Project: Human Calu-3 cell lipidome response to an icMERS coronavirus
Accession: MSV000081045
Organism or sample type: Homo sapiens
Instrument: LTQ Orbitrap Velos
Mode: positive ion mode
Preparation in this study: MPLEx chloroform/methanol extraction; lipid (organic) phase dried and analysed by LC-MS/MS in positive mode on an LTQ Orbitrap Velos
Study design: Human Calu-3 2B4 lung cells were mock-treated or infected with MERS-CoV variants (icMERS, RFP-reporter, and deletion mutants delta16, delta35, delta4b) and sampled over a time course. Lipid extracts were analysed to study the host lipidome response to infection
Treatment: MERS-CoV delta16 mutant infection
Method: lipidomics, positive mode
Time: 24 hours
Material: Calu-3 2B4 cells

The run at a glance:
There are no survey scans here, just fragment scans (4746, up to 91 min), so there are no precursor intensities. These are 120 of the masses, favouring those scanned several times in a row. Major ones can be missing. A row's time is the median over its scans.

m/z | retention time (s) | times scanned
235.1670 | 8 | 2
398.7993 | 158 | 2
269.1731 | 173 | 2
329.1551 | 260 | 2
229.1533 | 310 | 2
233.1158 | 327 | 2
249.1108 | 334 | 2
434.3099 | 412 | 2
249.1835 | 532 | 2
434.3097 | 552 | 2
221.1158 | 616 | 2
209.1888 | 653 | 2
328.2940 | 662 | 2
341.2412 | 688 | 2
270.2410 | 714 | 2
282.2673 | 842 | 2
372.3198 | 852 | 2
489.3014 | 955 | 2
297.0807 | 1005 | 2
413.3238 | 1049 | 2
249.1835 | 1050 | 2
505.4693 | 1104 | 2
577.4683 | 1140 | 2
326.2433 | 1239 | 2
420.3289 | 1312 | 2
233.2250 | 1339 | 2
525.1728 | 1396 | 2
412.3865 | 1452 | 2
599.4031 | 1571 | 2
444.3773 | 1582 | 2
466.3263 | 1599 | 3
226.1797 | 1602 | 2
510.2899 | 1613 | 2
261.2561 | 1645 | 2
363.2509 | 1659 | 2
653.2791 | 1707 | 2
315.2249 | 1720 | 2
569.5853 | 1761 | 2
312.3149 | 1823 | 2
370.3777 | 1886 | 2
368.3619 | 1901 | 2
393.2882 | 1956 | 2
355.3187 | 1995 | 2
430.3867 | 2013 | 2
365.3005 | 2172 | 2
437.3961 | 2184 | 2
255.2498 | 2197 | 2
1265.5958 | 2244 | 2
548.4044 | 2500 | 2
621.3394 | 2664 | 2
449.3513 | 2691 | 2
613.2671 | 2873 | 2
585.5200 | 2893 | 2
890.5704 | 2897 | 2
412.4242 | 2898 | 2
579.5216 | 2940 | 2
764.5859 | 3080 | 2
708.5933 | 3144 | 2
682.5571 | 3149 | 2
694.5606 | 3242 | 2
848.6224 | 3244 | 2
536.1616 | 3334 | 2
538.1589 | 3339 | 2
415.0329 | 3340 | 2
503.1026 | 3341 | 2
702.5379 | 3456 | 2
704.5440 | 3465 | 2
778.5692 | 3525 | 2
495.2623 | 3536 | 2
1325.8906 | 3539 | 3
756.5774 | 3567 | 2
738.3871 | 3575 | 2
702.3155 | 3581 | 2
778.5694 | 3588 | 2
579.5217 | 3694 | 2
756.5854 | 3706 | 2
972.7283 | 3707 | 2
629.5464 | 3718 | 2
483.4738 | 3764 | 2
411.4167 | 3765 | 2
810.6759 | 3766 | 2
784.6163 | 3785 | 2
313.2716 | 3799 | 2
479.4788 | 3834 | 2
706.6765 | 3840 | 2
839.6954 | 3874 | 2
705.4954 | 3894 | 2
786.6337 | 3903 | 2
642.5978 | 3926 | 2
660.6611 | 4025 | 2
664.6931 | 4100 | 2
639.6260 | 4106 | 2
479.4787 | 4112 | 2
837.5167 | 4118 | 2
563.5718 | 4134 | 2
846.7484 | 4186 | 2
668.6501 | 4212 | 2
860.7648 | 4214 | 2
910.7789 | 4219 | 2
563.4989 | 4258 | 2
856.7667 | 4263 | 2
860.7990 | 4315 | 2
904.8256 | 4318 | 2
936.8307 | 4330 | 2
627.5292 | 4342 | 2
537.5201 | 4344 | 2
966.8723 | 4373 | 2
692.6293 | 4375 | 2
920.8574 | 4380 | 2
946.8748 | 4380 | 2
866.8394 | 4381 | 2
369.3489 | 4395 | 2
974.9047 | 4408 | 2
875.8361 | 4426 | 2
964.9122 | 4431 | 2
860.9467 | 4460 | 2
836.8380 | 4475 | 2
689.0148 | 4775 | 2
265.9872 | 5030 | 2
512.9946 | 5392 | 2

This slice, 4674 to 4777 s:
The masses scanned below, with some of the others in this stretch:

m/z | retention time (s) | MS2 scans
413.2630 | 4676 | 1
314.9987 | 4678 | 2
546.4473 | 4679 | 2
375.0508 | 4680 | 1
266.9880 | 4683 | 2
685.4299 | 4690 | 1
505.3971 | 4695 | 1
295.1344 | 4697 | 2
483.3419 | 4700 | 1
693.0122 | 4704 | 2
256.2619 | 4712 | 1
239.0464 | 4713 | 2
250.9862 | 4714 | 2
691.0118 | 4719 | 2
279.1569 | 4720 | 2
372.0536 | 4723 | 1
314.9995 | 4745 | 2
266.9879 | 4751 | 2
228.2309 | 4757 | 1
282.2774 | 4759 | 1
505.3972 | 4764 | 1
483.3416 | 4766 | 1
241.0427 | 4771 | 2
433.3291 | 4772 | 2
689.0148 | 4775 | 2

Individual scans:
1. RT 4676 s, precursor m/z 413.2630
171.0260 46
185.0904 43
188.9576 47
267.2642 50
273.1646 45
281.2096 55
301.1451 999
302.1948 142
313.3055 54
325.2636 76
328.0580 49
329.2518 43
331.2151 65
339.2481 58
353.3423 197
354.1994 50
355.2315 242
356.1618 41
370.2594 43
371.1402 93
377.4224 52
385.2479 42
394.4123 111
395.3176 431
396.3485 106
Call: Ion formula probably C24H38NaO4+.

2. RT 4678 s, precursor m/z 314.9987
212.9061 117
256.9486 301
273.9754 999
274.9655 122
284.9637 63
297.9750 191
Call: Reads as inorganic or metal-containing ion.

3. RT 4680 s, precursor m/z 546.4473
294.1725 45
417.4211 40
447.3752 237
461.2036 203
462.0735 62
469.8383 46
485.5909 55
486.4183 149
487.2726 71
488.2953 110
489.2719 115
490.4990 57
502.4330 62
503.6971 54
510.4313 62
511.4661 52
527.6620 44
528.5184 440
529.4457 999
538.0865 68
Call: Ion formula probably C34H60NO4+.

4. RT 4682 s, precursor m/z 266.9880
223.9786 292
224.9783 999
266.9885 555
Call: Reads as inorganic or metal-containing ion.

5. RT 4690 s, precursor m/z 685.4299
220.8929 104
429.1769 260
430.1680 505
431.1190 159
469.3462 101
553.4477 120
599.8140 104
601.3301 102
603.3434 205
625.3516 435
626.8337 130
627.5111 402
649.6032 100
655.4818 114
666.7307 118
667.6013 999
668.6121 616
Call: Composition C42H63NaO4P+; not identified further. Another ion of the same compound would help confirm this.

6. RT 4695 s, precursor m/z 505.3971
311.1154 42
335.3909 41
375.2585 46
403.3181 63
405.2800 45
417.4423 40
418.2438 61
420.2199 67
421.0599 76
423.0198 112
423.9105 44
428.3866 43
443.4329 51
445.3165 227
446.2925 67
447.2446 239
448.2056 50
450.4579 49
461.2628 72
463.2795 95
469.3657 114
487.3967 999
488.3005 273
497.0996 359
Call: Ion formula probably C30H53N2O4+. This scan alone may not settle the call.

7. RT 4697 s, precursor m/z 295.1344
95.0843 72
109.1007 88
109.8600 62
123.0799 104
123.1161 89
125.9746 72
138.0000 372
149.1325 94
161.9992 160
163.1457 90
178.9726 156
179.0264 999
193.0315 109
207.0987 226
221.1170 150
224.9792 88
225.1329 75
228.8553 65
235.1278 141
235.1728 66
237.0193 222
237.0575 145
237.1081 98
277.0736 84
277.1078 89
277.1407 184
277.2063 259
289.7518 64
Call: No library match. No formula scored well. Fragments with one fitting formula: 149.1325 C11H17+, 123.1161 C9H15+, 123.0799 C8H11O+, 109.1007 C8H13+.

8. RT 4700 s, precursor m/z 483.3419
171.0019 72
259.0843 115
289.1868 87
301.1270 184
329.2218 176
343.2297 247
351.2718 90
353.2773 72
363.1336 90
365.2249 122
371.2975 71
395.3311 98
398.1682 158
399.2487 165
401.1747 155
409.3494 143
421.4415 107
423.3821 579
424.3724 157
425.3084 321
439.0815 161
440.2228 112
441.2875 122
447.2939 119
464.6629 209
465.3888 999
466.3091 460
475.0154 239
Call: Ion formula probably C29H48NaO4+. This scan alone may not settle the call.

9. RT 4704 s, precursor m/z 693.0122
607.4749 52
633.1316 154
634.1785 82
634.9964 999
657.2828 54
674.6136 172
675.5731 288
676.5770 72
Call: Reads as inorganic or metal-containing ion. This scan alone may not settle the call.

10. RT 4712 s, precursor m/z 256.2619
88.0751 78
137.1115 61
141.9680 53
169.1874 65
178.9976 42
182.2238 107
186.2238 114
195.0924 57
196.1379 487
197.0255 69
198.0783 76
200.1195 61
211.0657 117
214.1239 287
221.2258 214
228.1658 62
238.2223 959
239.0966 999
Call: Ion formula probably C16H34NO+. Much of the strong signal is not assigned to this ion.

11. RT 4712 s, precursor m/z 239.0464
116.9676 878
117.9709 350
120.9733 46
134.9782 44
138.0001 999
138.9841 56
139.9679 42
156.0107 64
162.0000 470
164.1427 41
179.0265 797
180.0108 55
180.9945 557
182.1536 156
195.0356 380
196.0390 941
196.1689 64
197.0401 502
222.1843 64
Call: Reads as inorganic or metal-containing ion. This scan alone may not settle the call.

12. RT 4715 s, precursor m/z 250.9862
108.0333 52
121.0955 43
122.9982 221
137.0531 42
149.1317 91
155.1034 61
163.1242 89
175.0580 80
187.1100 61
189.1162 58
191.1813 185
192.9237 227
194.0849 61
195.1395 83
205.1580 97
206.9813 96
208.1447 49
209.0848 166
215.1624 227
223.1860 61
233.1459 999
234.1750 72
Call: Reads as inorganic or metal-containing ion. This scan alone may not settle the call.

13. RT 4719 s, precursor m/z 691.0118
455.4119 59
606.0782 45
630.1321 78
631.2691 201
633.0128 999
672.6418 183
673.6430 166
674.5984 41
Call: Reads as inorganic or metal-containing ion. This scan alone may not settle the call.

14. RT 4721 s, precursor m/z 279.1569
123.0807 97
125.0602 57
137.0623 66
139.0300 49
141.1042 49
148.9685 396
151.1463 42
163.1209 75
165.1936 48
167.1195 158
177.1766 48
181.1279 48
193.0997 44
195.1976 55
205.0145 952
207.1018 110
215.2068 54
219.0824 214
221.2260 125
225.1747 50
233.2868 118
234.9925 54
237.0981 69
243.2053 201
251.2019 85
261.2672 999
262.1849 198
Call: Composition C16H23O4+; not identified further. This scan alone may not settle the call. Much of the strong signal is not assigned to this ion.

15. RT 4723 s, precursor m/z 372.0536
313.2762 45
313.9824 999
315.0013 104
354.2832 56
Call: Reads as inorganic or metal-containing ion. This scan alone may not settle the call.

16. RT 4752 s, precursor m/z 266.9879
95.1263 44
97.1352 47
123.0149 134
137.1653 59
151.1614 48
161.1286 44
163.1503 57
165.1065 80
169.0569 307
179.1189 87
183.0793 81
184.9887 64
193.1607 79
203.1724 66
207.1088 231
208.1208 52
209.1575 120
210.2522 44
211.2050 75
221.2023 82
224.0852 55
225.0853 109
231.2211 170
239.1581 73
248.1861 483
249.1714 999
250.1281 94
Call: Reads as inorganic or metal-containing ion. This scan alone may not settle the call.

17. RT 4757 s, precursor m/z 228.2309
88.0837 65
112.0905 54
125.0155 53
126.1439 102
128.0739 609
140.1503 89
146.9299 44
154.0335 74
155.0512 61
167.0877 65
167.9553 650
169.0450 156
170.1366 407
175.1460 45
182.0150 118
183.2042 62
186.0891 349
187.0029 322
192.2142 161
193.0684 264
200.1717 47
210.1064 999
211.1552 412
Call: Ion formula probably C14H30NO+. This scan alone may not settle the call. Much of the strong signal is not assigned to this ion.

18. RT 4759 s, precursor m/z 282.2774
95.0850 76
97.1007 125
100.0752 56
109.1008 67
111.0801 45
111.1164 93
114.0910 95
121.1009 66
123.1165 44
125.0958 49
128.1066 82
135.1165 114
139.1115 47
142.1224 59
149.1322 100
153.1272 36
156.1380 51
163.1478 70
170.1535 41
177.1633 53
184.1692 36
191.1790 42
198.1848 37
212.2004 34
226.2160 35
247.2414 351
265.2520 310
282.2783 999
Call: A weak lead: FA 18:1 amide, C18H35NO, [M+H]+.
Peaks:
  95.0850 C7H11+
  97.1007 C7H13+
  100.0752 C5H10NO+
  109.1008 C8H13+
  111.0801 C7H11O+
  111.1164 C8H15+
  114.0910 C6H12NO+
  121.1009 C9H13+
  123.1165 C9H15+
  125.0958 C8H13O+
  128.1066 C7H14NO+
  135.1165 C10H15+
  139.1115 C9H15O+
  142.1224 C8H16NO+
  149.1322 C11H17+
  153.1272 C10H17O+
  156.1380 C9H18NO+
  170.1535 C10H20NO+
  184.1692 C11H22NO+ (C7H14 lost)
  198.1848 C12H24NO+ (C6H12 lost)
  212.2004 C13H26NO+ (C5H10 lost)
  226.2160 C14H28NO+ (C4H8 lost)
  247.2414 C18H31+ (H2O + NH3 lost)
  265.2520 C18H33O+ (NH3 lost)
  282.2783 precursor

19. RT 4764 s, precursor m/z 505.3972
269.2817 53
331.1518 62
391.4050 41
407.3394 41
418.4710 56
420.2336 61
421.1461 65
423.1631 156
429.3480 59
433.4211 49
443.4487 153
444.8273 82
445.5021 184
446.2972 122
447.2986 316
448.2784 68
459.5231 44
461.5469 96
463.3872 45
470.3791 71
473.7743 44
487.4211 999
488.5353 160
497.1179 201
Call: Ion formula probably C30H53N2O4+. This scan alone may not settle the call.

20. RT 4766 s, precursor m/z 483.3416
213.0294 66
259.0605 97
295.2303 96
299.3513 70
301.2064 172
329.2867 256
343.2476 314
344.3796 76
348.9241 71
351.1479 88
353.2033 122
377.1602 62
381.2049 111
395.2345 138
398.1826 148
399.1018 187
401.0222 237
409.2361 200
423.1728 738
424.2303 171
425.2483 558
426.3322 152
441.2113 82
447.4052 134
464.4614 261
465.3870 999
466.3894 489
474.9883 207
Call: Ion formula probably C29H48NaO4+. This scan alone may not settle the call.

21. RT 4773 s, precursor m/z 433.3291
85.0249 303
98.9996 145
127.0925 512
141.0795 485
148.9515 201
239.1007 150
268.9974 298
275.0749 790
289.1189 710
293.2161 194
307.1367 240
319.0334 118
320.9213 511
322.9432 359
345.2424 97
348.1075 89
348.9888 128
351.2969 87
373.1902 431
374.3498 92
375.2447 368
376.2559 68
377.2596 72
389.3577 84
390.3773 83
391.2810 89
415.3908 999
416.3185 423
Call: Ion formula probably C27H45O4+. This scan alone may not settle the call. Much of the strong signal is not assigned to this ion.

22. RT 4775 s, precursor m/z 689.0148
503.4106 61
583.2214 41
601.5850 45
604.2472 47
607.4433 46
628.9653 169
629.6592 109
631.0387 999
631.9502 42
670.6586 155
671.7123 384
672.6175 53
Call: Reads as inorganic or metal-containing ion. This scan alone may not settle the call.

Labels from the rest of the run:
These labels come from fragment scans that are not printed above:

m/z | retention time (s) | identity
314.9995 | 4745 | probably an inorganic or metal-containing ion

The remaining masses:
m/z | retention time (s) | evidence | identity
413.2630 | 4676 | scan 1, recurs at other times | tentatively C24H38NaO4+ (perhaps background, or a peak's tail)
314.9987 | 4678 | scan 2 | probably an inorganic or metal-containing ion
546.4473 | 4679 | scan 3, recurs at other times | tentatively C34H60NO4+ (perhaps background, or a peak's tail)
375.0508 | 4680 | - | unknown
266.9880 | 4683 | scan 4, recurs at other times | probably an inorganic or metal-containing ion (perhaps background, or a peak's tail)
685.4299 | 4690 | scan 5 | probably C42H63NaO4P+
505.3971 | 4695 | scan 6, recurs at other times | tentatively C30H53N2O4+ (perhaps background, or a peak's tail)
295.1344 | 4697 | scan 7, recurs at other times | unknown (perhaps background, or a peak's tail)
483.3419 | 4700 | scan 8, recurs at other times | tentatively C29H48NaO4+ (perhaps background, or a peak's tail)
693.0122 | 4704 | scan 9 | probably an inorganic or metal-containing ion
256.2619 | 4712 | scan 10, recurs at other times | tentatively C16H34NO+ (the spectrum may be mixed) (perhaps background, or a peak's tail)
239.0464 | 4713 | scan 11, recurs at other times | probably an inorganic or metal-containing ion (perhaps background, or a peak's tail)
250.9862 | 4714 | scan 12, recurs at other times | probably an inorganic or metal-containing ion (perhaps background, or a peak's tail)
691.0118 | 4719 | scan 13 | probably an inorganic or metal-containing ion
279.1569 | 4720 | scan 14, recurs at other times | probably C16H23O4+ (the spectrum may be mixed) (perhaps background, or a peak's tail)
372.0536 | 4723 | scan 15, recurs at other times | probably an inorganic or metal-containing ion (perhaps background, or a peak's tail)
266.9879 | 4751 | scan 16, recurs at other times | probably an inorganic or metal-containing ion (perhaps background, or a peak's tail)
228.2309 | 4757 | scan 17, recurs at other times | tentatively C14H30NO+ (the spectrum may be mixed) (perhaps background, or a peak's tail)
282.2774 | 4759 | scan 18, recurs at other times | tentatively FA 18:1 amide, C18H35NO [M+H]+, usually a lab contaminant (perhaps background, or a peak's tail)
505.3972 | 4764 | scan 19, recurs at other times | tentatively C30H53N2O4+ (perhaps background, or a peak's tail)
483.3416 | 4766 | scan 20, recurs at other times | tentatively C29H48NaO4+ (perhaps background, or a peak's tail)
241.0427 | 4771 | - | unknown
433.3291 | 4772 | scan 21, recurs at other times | tentatively C27H45O4+ (the spectrum may be mixed) (perhaps background, or a peak's tail)
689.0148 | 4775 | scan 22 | probably an inorganic or metal-containing ion